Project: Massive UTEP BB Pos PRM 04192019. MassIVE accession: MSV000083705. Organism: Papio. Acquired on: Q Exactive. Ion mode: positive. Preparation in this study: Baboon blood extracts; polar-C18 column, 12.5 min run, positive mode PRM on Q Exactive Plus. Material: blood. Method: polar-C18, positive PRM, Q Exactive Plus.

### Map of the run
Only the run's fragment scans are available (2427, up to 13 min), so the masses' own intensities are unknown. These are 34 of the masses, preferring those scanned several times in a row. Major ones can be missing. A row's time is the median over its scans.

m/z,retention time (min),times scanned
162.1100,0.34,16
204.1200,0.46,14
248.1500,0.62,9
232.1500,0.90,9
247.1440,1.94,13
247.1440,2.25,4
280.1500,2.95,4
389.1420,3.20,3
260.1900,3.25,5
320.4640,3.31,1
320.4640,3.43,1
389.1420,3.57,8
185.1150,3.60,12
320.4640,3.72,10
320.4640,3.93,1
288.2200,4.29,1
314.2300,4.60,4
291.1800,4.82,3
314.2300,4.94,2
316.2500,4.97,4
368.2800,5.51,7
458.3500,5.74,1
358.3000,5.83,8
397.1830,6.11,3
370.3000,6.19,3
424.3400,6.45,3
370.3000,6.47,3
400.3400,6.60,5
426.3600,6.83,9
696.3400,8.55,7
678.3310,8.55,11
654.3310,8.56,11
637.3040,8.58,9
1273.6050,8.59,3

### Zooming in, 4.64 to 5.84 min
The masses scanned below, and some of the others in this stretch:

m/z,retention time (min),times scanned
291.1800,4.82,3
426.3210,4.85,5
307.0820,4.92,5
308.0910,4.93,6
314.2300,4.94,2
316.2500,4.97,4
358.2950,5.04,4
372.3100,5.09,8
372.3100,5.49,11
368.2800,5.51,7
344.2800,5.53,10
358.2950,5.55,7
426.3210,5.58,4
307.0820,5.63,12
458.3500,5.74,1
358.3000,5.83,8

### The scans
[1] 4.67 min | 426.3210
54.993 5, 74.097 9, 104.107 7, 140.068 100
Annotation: Best ion formula, uncertain: C24H44NO5+. A better scan would help confirm this. Some main peaks are unassigned, so the spectrum may be mixed.

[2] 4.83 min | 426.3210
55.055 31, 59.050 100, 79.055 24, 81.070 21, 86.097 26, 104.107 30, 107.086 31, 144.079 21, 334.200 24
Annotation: Best ion formula, uncertain: C24H44NO5+. A better scan would help confirm this.
Ranked candidates for C24H40O5 [M+NH4]+: Muricholic acid, CC(CCC(=O)O)C1CCC2C3C(O)C(O)C4CC(O)CCC4(C)C3CCC12C: 10%; something else: 90%
Peaks: m/z 55.055 C4H7+; m/z 59.050 C3H7O+; m/z 79.055 C6H7+; m/z 81.070 C6H9+; m/z 86.097 C5H12N+; m/z 104.107 C5H14NO+; m/z 107.086 C8H11+

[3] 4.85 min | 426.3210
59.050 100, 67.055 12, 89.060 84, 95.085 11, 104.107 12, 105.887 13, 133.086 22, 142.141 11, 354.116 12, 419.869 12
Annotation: Best ion formula, uncertain: C24H44NO5+.
Peaks: m/z 59.050 C3H7O+; m/z 67.055 C5H7+; m/z 95.085 C7H11+; m/z 104.107 C5H14NO+

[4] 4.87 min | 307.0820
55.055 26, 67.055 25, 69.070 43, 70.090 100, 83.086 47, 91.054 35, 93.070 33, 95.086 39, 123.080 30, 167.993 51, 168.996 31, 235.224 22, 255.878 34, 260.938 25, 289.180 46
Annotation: Small ions: 95.086 C7H11+, 93.070 C7H9+, 91.054 C7H7+, 83.086 C6H11+, 69.070 C5H9+, 67.055 C5H7+, 55.055 C4H7+.

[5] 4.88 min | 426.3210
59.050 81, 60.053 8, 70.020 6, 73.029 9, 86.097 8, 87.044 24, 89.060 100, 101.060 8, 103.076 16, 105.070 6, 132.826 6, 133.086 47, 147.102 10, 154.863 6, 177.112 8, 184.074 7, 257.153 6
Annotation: Best ion formula, uncertain: C24H44NO5+.
Peaks: m/z 59.050 C3H7O+; m/z 73.029 C3H5O2+; m/z 86.097 C5H12N+; m/z 87.044 C4H7O2+; m/z 101.060 C5H9O2+; m/z 103.076 C5H11O2+; m/z 105.070 C8H9+; m/z 147.102 C7H15O3+

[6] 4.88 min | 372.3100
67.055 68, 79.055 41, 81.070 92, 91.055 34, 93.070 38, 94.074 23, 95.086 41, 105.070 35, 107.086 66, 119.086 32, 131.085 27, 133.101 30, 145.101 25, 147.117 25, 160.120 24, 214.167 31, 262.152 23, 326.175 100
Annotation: The ion is C21H42NO4+.
Peaks: m/z 67.055 C5H7+; m/z 79.055 C6H7+; m/z 81.070 C6H9+; m/z 91.055 C7H7+; m/z 93.070 C7H9+; m/z 95.086 C7H11+; m/z 105.070 C8H9+; m/z 107.086 C8H11+; m/z 119.086 C9H11+; m/z 131.085 C10H11+; m/z 133.101 C10H13+; m/z 145.101 C11H13+; m/z 147.117 C11H15+

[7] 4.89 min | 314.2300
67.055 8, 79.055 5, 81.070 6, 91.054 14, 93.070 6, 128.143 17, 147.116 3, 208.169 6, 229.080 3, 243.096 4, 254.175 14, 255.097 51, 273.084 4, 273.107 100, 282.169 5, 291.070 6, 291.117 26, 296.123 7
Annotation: Best ion formula, uncertain: C17H32NO4+. A better scan would help confirm this. Some main peaks are unassigned, so the spectrum may be mixed.

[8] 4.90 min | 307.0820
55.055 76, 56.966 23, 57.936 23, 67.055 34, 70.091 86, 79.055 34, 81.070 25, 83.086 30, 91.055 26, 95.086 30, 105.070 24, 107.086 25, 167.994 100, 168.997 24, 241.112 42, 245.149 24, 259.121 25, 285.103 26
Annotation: Best ion formula, uncertain: C16H11N4O3+. The call may need more than this one scan.

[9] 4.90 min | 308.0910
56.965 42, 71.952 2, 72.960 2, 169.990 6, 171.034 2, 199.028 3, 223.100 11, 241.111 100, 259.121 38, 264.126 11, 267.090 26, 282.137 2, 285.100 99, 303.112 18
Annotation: Reads as metal adduct ion.

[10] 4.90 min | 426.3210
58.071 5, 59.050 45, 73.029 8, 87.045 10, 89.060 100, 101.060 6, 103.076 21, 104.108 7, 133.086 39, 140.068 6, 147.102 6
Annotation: Best ion formula, uncertain: C24H44NO5+.
Peaks: m/z 59.050 C3H7O+; m/z 73.029 C3H5O2+; m/z 87.045 C4H7O2+; m/z 101.060 C5H9O2+; m/z 103.076 C5H11O2+; m/z 104.108 C5H14NO+; m/z 147.102 C7H15O3+

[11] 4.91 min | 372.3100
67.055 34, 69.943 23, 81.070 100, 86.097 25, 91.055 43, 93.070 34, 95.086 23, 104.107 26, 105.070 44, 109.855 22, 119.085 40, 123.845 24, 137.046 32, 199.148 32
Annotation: The ion is C21H42NO4+. A better scan would help confirm this.
Peaks: m/z 67.055 C5H7+; m/z 81.070 C6H9+; m/z 86.097 C5H12N+; m/z 91.055 C7H7+; m/z 93.070 C7H9+; m/z 95.086 C7H11+; m/z 104.107 C5H14NO+; m/z 105.070 C8H9+; m/z 119.085 C9H11+; m/z 199.148 C15H19+

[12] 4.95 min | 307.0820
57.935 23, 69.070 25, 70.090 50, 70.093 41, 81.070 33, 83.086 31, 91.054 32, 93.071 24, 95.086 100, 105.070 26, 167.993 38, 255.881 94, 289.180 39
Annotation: Best ion formula, uncertain: C16H11N4O3+. The call may need more than this one scan.

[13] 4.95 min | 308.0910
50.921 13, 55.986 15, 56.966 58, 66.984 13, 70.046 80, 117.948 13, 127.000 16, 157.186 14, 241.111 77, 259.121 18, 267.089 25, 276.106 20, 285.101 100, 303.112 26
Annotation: Reads as metal adduct ion.

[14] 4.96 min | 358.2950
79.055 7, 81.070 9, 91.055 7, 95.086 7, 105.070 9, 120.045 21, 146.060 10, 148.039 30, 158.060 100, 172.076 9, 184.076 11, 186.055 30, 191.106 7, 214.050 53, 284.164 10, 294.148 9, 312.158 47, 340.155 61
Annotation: Best ion formula, uncertain: C20H40NO4+. A better scan would help confirm this.

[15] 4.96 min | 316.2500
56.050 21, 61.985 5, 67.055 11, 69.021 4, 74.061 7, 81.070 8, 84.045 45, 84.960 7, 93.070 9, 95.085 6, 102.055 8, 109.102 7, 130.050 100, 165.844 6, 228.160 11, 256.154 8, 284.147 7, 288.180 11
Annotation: Best ion formula, uncertain: C17H34NO4+. A better scan would help confirm this.
Peaks: m/z 56.050 C3H6N+; m/z 67.055 C5H7+; m/z 74.061 C3H8NO+; m/z 81.070 C6H9+; m/z 84.045 C4H6NO+; m/z 93.070 C7H9+; m/z 95.085 C7H11+; m/z 102.055 C4H8NO2+; m/z 109.102 C8H13+; m/z 130.050 C5H8NO3+; m/z 228.160 C12H22NO3+

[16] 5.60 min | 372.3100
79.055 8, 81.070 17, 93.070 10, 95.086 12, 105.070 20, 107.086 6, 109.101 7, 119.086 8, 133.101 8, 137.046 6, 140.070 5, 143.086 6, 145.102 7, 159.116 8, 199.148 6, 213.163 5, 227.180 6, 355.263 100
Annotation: Best ion formula, uncertain: C21H42NO4+. A better scan would help confirm this. Some main peaks are unassigned, so the spectrum may be mixed.

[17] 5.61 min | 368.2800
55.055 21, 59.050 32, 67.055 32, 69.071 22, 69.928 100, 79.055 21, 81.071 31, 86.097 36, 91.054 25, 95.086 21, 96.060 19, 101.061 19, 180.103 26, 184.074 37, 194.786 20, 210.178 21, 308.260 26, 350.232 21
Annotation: Neutral losses: C2H4O2 to 308.260. Small ions: 95.086 C7H11+, 91.054 C7H7+, 86.097 C5H12N+, 81.071 C6H9+, 79.055 C6H7+, 69.071 C5H9+, 67.055 C5H7+, 59.050 C3H7O+, 55.055 C4H7+.

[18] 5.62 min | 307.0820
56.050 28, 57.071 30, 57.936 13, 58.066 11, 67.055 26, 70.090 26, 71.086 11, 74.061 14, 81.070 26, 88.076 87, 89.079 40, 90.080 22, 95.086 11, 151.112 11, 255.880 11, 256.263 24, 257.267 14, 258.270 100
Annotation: Best ion formula, uncertain: C16H11N4O3+. The call may need more than this one scan.

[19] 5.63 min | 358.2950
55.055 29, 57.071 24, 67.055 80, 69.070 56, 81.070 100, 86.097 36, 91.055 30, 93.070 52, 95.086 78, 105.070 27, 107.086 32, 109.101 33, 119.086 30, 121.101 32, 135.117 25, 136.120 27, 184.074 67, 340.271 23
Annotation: Candidate ion formulas, none certain: C20H40NO4+ 0.63. Assuming C20H40NO4+: fragments: 135.117 C10H15+, 121.101 C9H13+, 119.086 C9H11+, 109.101 C8H13+, 107.086 C8H11+, 105.070 C8H9+, 95.086 C7H11+, 93.070 C7H9+, 91.055 C7H7+, 86.097 C5H12N+, 81.070 C6H9+, 69.070 C5H9+, 67.055 C5H7+, 57.071 C4H9+, 55.055 C4H7+.

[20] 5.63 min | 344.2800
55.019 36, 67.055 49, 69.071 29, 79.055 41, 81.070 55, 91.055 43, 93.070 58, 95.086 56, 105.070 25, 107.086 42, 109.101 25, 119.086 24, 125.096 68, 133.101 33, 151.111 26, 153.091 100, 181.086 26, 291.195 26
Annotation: Best ion formula, uncertain: C19H38NO4+.
Peaks: m/z 55.019 C3H3O+; m/z 67.055 C5H7+; m/z 69.071 C5H9+; m/z 79.055 C6H7+; m/z 81.070 C6H9+; m/z 91.055 C7H7+; m/z 93.070 C7H9+; m/z 95.086 C7H11+; m/z 105.070 C8H9+; m/z 107.086 C8H11+; m/z 109.101 C8H13+; m/z 119.086 C9H11+; m/z 125.096 C8H13O+; m/z 133.101 C10H13+; m/z 151.111 C10H15O+; m/z 153.091 C9H13O2+; m/z 181.086 C10H13O3+

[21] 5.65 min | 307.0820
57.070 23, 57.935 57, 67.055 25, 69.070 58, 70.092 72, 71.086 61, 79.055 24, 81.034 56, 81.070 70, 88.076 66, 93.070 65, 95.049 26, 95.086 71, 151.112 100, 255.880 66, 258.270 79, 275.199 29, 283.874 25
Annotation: Best ion formula, uncertain: C16H11N4O3+. The call may need more than this one scan.

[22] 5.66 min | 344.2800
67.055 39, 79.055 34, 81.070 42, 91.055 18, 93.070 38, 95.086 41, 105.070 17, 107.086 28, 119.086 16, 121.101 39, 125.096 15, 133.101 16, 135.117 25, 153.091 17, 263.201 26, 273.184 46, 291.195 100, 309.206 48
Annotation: The ion is C19H38NO4+. A better scan would help confirm this.
Peaks: m/z 67.055 C5H7+; m/z 79.055 C6H7+; m/z 81.070 C6H9+; m/z 91.055 C7H7+; m/z 93.070 C7H9+; m/z 95.086 C7H11+; m/z 105.070 C8H9+; m/z 107.086 C8H11+; m/z 119.086 C9H11+; m/z 121.101 C9H13+; m/z 125.096 C8H13O+; m/z 133.101 C10H13+; m/z 135.117 C10H15+; m/z 153.091 C9H13O2+; m/z 263.201 C17H27O2+

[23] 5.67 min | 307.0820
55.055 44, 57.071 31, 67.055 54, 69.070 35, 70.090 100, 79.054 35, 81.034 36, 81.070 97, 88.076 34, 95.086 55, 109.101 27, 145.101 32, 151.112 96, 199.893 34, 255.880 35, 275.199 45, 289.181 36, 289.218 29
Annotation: Best ion formula, uncertain: C16H11N4O3+. The call may need more than this one scan.

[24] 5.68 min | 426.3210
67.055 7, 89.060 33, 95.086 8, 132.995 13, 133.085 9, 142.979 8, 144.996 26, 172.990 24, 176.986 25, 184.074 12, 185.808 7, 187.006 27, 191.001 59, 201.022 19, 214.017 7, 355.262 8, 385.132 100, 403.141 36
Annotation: The ion is C24H44NO5+. A better scan would help confirm this. Some main peaks are unassigned, so the spectrum may be mixed.

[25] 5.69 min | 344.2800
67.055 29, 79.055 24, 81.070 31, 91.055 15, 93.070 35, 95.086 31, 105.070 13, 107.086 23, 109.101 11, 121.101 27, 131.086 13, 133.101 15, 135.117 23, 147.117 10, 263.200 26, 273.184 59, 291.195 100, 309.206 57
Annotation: The ion is C19H38NO4+. A better scan would help confirm this.
Peaks: m/z 67.055 C5H7+; m/z 79.055 C6H7+; m/z 81.070 C6H9+; m/z 91.055 C7H7+; m/z 93.070 C7H9+; m/z 95.086 C7H11+; m/z 105.070 C8H9+; m/z 107.086 C8H11+; m/z 109.101 C8H13+; m/z 121.101 C9H13+; m/z 131.086 C10H11+; m/z 133.101 C10H13+; m/z 135.117 C10H15+; m/z 147.117 C11H15+; m/z 263.200 C17H27O2+

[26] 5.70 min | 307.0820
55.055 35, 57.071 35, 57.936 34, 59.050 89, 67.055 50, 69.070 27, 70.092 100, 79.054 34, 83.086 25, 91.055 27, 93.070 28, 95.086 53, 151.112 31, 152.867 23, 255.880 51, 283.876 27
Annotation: Small ions: 95.086 C7H11+, 93.070 C7H9+, 91.055 C7H7+, 83.086 C6H11+, 79.054 C6H7+, 69.070 C5H9+, 67.055 C5H7+, 59.050 C3H7O+, 57.071 C4H9+, 55.055 C4H7+.

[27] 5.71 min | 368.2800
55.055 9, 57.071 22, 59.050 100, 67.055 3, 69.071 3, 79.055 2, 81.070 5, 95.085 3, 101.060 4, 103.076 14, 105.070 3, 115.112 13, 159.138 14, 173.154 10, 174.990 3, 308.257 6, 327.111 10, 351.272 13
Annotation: Best ion formula, uncertain: C21H38NO4+.
Peaks: m/z 55.055 C4H7+; m/z 57.071 C4H9+; m/z 59.050 C3H7O+; m/z 81.070 C6H9+; m/z 103.076 C5H11O2+; m/z 115.112 C7H15O+; m/z 159.138 C9H19O2+; m/z 173.154 C10H21O2+; m/z 308.257 C19H34NO2+

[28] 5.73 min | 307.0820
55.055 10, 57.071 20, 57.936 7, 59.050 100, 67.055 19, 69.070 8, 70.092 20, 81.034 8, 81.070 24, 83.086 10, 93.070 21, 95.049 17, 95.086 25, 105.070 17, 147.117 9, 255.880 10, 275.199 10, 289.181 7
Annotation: Best ion formula, uncertain: C16H11N4O3+. The call may need more than this one scan.

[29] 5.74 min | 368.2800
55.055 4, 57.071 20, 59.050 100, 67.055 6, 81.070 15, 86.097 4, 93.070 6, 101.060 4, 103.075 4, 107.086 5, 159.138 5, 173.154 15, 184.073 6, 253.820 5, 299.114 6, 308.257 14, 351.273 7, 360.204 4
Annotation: Best ion formula, uncertain: C21H38NO4+.
Peaks: m/z 55.055 C4H7+; m/z 57.071 C4H9+; m/z 59.050 C3H7O+; m/z 67.055 C5H7+; m/z 81.070 C6H9+; m/z 86.097 C5H12N+; m/z 93.070 C7H9+; m/z 101.060 C5H9O2+; m/z 103.075 C5H11O2+; m/z 107.086 C8H11+; m/z 159.138 C9H19O2+; m/z 173.154 C10H21O2+; m/z 308.257 C19H34NO2+

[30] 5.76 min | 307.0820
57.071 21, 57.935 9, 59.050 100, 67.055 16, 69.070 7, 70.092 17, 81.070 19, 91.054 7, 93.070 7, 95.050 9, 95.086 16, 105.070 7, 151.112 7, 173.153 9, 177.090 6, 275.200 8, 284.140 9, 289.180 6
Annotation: Best ion formula, uncertain: C16H11N4O3+. The call may need more than this one scan.

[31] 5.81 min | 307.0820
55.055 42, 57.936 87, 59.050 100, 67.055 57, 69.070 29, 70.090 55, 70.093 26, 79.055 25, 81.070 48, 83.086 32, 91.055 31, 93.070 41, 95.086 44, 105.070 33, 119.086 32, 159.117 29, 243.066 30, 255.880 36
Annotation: Best ion formula, uncertain: C16H11N4O3+. The call may need more than this one scan.

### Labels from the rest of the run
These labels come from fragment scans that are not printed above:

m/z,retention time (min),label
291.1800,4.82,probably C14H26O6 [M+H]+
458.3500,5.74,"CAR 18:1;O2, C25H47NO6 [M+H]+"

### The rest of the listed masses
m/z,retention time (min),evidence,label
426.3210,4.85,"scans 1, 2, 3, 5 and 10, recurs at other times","tentatively C24H44NO5+ (the spectrum may be mixed) (perhaps background, or a peak's tail)"
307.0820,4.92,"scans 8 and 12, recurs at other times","tentatively C16H11N4O3+ (perhaps background, or a peak's tail)"
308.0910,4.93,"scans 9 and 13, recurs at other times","probably a metal adduct ion (perhaps background, or a peak's tail)"
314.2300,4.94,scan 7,tentatively C17H32NO4+ (the spectrum may be mixed)
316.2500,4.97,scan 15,tentatively C17H34NO4+
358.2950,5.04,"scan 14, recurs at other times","tentatively C20H40NO4+ (perhaps background, or a peak's tail)"
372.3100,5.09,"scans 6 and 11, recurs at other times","C21H42NO4+ (perhaps background, or a peak's tail)"
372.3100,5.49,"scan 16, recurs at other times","tentatively C21H42NO4+ (the spectrum may be mixed) (perhaps background, or a peak's tail)"
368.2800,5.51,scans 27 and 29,tentatively C21H38NO4+
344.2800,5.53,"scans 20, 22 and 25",tentatively C19H38NO4+
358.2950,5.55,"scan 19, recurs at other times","not assigned (perhaps background, or a peak's tail)"
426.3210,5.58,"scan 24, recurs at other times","probably C24H44NO5+ (the spectrum may be mixed) (perhaps background, or a peak's tail)"
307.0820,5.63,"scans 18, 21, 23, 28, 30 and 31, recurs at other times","tentatively C16H11N4O3+ (perhaps background, or a peak's tail)"
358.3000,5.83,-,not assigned